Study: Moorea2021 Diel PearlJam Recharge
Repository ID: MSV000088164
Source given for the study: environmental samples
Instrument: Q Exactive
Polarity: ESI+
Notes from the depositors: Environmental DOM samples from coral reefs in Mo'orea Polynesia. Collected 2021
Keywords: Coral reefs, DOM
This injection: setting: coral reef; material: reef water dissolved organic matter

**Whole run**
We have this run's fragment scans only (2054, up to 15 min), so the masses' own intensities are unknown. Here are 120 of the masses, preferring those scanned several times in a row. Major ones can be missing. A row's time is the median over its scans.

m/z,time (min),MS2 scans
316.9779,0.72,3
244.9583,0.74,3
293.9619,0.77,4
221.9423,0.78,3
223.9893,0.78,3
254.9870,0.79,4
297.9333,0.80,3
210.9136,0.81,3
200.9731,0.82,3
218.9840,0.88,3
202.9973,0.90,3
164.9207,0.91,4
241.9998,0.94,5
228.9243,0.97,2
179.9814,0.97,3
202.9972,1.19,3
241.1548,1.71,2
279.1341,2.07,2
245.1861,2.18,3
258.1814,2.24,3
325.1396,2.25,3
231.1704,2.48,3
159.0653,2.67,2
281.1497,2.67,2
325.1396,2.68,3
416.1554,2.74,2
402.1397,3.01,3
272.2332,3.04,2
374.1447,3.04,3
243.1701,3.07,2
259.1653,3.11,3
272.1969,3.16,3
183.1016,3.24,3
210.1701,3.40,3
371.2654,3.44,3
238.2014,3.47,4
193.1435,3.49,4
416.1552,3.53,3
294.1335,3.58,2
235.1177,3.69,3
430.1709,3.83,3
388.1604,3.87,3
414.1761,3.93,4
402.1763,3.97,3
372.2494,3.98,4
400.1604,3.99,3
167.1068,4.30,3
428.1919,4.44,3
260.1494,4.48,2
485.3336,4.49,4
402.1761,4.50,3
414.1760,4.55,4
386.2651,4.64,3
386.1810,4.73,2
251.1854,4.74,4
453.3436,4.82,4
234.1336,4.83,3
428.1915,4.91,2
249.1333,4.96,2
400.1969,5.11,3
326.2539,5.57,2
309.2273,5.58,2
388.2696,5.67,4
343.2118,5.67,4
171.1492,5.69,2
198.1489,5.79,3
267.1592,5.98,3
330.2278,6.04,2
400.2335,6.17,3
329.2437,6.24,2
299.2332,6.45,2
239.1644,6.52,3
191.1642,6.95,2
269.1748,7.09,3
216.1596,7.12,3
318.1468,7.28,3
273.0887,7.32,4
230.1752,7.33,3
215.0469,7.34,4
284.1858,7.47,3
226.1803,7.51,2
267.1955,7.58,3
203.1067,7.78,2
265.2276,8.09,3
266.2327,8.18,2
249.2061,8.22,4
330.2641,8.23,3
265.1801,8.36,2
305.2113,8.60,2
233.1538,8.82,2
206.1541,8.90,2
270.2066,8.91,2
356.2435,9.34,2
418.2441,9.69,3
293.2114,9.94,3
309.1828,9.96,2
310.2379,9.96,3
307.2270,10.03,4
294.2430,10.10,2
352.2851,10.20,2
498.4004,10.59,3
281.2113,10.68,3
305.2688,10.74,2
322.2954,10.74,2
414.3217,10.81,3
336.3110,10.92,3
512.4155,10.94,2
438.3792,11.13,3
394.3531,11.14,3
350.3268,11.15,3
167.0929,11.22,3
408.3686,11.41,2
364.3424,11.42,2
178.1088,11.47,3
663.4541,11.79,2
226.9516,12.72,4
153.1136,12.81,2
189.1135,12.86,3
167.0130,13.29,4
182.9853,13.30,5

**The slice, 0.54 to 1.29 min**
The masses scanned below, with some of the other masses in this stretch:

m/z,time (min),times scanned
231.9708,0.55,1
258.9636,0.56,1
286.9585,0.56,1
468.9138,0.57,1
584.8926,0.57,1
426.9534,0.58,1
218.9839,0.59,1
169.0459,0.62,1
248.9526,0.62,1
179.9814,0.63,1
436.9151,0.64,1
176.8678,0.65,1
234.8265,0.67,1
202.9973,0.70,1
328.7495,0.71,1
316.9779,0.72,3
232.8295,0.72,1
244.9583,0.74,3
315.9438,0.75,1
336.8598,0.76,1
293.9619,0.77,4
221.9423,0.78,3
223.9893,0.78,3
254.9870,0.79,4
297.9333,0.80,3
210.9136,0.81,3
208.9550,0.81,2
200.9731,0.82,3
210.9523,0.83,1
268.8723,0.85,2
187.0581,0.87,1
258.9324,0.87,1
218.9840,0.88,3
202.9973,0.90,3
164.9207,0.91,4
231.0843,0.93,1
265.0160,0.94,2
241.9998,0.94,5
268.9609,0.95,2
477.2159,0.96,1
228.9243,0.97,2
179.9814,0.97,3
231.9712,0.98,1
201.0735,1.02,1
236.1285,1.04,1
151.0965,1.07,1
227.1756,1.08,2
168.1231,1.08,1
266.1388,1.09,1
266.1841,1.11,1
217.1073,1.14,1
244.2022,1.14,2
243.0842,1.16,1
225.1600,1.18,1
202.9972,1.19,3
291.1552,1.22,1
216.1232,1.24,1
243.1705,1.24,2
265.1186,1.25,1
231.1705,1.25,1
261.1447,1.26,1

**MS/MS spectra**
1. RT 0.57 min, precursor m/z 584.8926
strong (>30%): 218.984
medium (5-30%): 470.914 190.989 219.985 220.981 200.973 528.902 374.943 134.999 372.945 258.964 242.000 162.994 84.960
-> Likely inorganic or metal-containing ion.

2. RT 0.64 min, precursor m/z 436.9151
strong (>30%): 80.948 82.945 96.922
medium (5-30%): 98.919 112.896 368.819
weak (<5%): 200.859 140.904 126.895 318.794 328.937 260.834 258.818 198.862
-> Likely inorganic or metal-containing ion.

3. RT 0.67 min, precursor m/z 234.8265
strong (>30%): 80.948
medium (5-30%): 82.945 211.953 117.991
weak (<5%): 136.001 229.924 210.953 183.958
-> Likely inorganic or metal-containing ion.

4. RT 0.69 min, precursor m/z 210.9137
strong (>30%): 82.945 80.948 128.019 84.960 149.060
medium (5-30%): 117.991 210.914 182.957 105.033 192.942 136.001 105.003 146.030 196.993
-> Likely inorganic or metal-containing ion.

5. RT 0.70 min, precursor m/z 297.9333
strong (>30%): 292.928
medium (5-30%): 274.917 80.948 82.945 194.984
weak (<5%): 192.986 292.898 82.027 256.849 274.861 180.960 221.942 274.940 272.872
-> Likely inorganic or metal-containing ion.

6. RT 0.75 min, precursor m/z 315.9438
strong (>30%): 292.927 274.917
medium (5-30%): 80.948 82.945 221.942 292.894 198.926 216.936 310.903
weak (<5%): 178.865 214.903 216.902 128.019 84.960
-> Likely inorganic or metal-containing ion.

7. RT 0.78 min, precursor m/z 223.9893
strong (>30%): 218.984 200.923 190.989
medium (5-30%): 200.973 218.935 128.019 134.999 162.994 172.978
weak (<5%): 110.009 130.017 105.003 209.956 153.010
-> Likely inorganic or metal-containing ion. This scan alone may not settle the call.

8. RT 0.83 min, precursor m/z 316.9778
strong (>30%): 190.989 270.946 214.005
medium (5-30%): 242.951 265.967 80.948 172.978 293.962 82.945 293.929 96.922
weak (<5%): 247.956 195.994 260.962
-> Likely inorganic or metal-containing ion.

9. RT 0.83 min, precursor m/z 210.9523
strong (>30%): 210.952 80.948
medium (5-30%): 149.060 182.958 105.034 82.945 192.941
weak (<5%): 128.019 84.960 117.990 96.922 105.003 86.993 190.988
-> Neutral losses: H2O to 192.941, CO to 182.958.

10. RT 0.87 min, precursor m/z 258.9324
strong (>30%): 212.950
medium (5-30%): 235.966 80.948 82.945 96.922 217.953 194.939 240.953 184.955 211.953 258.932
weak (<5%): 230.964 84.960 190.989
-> Likely inorganic or metal-containing ion.

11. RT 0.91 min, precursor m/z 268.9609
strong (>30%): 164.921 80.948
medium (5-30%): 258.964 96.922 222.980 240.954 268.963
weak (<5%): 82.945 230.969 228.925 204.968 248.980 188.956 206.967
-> Likely inorganic or metal-containing ion.

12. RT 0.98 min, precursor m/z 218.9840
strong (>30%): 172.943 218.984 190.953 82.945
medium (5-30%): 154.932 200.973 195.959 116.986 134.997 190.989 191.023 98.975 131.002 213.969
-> Likely inorganic or metal-containing ion.

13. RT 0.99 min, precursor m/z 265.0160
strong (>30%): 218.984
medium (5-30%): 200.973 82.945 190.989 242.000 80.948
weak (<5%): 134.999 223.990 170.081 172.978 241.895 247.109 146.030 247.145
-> Likely metal adduct ion.

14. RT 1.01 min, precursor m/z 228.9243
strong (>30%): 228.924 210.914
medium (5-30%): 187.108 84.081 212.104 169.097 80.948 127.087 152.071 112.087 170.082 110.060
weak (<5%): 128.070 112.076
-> Likely inorganic or metal-containing ion. This scan alone may not settle the call.

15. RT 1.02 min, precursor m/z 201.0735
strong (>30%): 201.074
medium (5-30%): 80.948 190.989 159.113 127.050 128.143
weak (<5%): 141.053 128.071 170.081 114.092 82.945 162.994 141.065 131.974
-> Ion formula probably C7H14NaO5+. This scan alone may not settle the call.

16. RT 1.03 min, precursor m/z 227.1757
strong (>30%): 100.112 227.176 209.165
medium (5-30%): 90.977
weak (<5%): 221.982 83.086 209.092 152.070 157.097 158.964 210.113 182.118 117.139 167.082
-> Tentatively 1,8-diazacyclotetradecane-2,7-dione, O=C1CCCCC(=O)NCCCCCCN1 (C12H22N2O2, [M+H]+).
Peak formulas, by exact mass:
m/z 83.086 C6H11+ (C6H12N2O2 lost)
m/z 100.112 C6H14N+ (C6H9NO2 lost)
m/z 209.165 C12H21N2O+ (H2O lost)
m/z 227.176 precursor
Chance of each structure for C12H22N2O2 [M+H]+:
1,8-diazacyclotetradecane-2,7-dione, O=C1CCCCC(=O)NCCCCCCN1, p=64%
something else, p=36%

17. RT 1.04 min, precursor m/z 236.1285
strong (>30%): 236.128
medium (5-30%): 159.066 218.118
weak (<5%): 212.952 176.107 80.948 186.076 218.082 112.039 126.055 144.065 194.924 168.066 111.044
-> Ion formula probably C13H18NO3+.
Peak formulas, by exact mass:
m/z 111.044 C6H7O2+ (C7H11NO lost)
m/z 112.039 C5H6NO2+ (C8H12O lost)
m/z 126.055 C6H8NO2+ (C7H10O lost)
m/z 144.065 C6H10NO3+ (C7H8 lost)
m/z 168.066 C8H10NO3+ (C5H8 lost)
m/z 176.107 C11H14NO+ (C2H4O2 lost)
m/z 218.118 C13H16NO2+ (H2O lost)
m/z 236.128 precursor

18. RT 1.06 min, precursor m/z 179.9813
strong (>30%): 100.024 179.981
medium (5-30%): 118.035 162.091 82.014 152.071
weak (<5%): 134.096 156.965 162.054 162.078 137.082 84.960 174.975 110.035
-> Neutral losses: SO3 to 100.024.

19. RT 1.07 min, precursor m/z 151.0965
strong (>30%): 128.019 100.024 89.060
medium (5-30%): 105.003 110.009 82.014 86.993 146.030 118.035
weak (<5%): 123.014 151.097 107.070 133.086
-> The ion is C6H15O4+. Some main peaks are unassigned, so the spectrum may be mixed.

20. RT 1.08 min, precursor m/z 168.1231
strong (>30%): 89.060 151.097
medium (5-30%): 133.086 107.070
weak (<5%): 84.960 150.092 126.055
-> [M+NH4]+ of C6H14O4, probably Triethylene glycol, OCCOCCOCCO. Likely class: Organooxygen compounds.
Peak formulas, by exact mass:
m/z 89.060 C4H9O2+ (*CCOCCO)
m/z 107.070 C4H11O3+ (*OCCOCCO)
m/z 133.086 C6H13O3+ (H2O + NH3 lost)
m/z 151.097 C6H15O4+ (NH3 lost)
Chance of each structure for C6H14O4 [M+NH4]+:
Triethylene glycol, OCCOCCOCCO, p=80%
something else, p=20%

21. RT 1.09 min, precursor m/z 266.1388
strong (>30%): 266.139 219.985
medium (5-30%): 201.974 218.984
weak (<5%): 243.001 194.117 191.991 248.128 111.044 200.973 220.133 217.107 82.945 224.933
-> Ion formula probably C14H20NO4+.

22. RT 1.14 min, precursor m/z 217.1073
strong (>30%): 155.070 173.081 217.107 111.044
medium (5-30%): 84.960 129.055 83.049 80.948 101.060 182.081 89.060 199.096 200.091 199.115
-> [M+H]+ of C10H16O5; a weak lead is Lactone G (AA-DEG), O=C1CCCCC(=O)OCCOCCO1 or something close to it.
Peak formulas, by exact mass:
m/z 83.049 C5H7O+ (C5H10O4 lost)
m/z 89.060 C4H9O2+ (C6H8O3 lost)
m/z 101.060 C5H9O2+ (C5H8O3 lost)
m/z 111.044 C6H7O2+ (C4H10O3 lost)
m/z 129.055 C6H9O3+ (C4H8O2 lost)
m/z 155.070 C8H11O3+ (C2H6O2 lost)
m/z 173.081 C8H13O4+ (C2H4O lost)
m/z 199.096 C10H15O4+ (H2O lost)
m/z 217.107 precursor
Chance of each structure for C10H16O5 [M+H]+:
Lactone G (AA-DEG), O=C1CCCCC(=O)OCCOCCO1, p=41%
something else, p=59%

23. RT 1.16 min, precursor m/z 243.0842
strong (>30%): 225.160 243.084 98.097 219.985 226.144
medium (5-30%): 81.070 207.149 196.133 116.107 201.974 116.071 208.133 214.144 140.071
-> Ion formula probably C9H16NaO6+. This ion alone may not settle the call. Some main peaks are unassigned, so the spectrum may be mixed.

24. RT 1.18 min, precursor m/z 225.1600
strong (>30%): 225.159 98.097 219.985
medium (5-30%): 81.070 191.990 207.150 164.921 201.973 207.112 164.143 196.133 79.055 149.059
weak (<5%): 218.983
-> Ion formula probably C12H21N2O2+.

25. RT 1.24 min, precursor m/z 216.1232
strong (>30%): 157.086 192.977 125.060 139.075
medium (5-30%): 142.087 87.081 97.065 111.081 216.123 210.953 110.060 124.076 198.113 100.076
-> Ion C10H18NO4+, likely [M+H]+ of C10H17NO4; structure open.
Peak formulas, by exact mass:
m/z 87.081 C5H11O+ (C5H7NO3 lost)
m/z 97.065 C6H9O+ (C4H9NO3 lost)
m/z 100.076 C5H10NO+ (C5H8O3 lost)
m/z 110.060 C6H8NO+ (C4H10O3 lost)
m/z 111.081 C7H11O+ (C3H7NO3 lost)
m/z 124.076 C7H10NO+ (C3H8O3 lost)
m/z 125.060 C7H9O2+ (C3H9NO2 lost)
m/z 139.075 C8H11O2+ (C2H7NO2 lost)
m/z 142.087 C7H12NO2+ (C3H6O2 lost)
m/z 157.086 C8H13O3+ (C2H5NO lost)
m/z 198.113 C10H16NO3+ (H2O lost)
m/z 216.123 precursor

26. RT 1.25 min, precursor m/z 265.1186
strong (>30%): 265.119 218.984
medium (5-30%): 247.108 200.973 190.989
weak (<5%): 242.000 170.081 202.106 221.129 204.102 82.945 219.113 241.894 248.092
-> The ion is C13H17N2O4+. This scan alone may not settle the call.

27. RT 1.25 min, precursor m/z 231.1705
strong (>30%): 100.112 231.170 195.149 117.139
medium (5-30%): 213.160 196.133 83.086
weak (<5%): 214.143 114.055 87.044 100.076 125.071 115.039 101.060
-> [M+H]+ of C11H22N2O3, probably 5-(6-aminohexylamino)-5-oxopentanoic acid, NCCCCCCNC(=O)CCCC(=O)O. Likely class: Fatty Acyls.
Peak formulas, by exact mass:
m/z 83.086 C6H11+ (C5H12N2O3 lost)
m/z 100.112 C6H14N+ (*CCCCCCN)
m/z 114.055 C5H8NO2+ (C6H15NO lost)
m/z 117.139 C6H17N2+ (*NCCCCCCN)
m/z 195.149 C11H19N2O+ (2 H2O lost)
m/z 196.133 C11H18NO2+ (H2O + NH3 lost)
m/z 213.160 C11H21N2O2+ (H2O lost)
m/z 214.143 C11H20NO3+ (NH3 lost)
m/z 231.170 precursor
Chance of each structure for C11H22N2O3 [M+H]+:
5-(6-aminohexylamino)-5-oxopentanoic acid, NCCCCCCNC(=O)CCCC(=O)O, p=72%
something else, p=28%

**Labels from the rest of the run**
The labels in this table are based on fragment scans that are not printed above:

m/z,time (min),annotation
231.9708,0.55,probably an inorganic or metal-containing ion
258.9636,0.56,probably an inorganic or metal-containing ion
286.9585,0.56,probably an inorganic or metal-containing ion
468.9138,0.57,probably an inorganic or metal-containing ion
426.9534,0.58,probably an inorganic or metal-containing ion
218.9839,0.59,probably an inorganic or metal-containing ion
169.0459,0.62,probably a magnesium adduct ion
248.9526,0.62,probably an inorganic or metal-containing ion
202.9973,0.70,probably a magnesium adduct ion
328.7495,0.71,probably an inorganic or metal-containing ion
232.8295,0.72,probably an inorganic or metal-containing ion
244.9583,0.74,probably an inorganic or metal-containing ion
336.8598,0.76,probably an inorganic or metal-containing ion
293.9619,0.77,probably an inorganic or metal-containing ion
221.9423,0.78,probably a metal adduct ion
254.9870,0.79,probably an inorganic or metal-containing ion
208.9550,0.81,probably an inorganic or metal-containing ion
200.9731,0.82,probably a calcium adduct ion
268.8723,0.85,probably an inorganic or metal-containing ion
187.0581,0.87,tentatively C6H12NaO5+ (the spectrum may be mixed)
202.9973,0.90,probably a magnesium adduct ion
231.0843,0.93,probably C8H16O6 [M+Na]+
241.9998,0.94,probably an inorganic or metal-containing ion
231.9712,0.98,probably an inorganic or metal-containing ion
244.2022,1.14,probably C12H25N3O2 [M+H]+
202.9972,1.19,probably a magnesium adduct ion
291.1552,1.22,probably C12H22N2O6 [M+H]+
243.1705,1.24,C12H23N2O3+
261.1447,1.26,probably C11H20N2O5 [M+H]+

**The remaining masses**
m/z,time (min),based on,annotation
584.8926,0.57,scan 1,probably an inorganic or metal-containing ion
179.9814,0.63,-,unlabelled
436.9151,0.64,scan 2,probably an inorganic or metal-containing ion
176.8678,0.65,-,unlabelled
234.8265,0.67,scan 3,probably an inorganic or metal-containing ion
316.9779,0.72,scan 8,probably an inorganic or metal-containing ion
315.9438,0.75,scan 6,probably an inorganic or metal-containing ion
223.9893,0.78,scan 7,probably an inorganic or metal-containing ion
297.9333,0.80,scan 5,probably an inorganic or metal-containing ion
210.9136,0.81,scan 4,probably an inorganic or metal-containing ion
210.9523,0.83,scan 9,unlabelled
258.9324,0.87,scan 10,probably an inorganic or metal-containing ion
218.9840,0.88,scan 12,probably an inorganic or metal-containing ion
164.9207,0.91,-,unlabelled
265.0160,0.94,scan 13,probably a metal adduct ion
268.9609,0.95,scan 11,probably an inorganic or metal-containing ion
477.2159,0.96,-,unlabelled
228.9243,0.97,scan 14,probably an inorganic or metal-containing ion
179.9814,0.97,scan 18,unlabelled
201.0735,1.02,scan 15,tentatively C7H14NaO5+
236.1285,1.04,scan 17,tentatively C13H18NO3+
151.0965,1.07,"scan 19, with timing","probably [M+H]+ of the molecule that gives 168.1231 (likely Triethylene glycol), usually a lab contaminant"
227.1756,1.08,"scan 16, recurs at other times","tentatively 1,8-diazacyclotetradecane-2,7-dione, C12H22N2O2 [M+H]+, usually a lab contaminant (perhaps background, or a peak's tail)"
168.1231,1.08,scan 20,"likely Triethylene glycol, C6H14O4 [M+NH4]+, usually a lab contaminant"
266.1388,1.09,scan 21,tentatively C14H20NO4+
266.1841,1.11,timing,probably [M+Na]+ of the molecule that gives 244.2022 (C12H25N3O2)
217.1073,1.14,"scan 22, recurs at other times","tentatively Lactone G (AA-DEG) or an isomer, C10H16O5 [M+H]+, usually a lab contaminant (perhaps background, or a peak's tail)"
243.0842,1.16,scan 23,tentatively C9H16NaO6+ (the spectrum may be mixed)
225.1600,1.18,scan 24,tentatively C12H21N2O2+
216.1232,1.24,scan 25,probably C10H17NO4 [M+H]+
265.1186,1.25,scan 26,probably C13H17N2O4+
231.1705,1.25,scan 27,"likely 5-(6-aminohexylamino)-5-oxopentanoic acid, C11H22N2O3 [M+H]+"

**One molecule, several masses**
- At 1.08 min, 2 masses probably come from one molecule, likely Triethylene glycol (C6H14O4), usually a lab contaminant: 168.1231 [M+NH4]+ and 151.0965 [M+H]+.
- At 1.14 min, 2 masses probably come from one molecule, C12H25N3O2: 244.2022 [M+H]+ and 266.1841 [M+Na]+.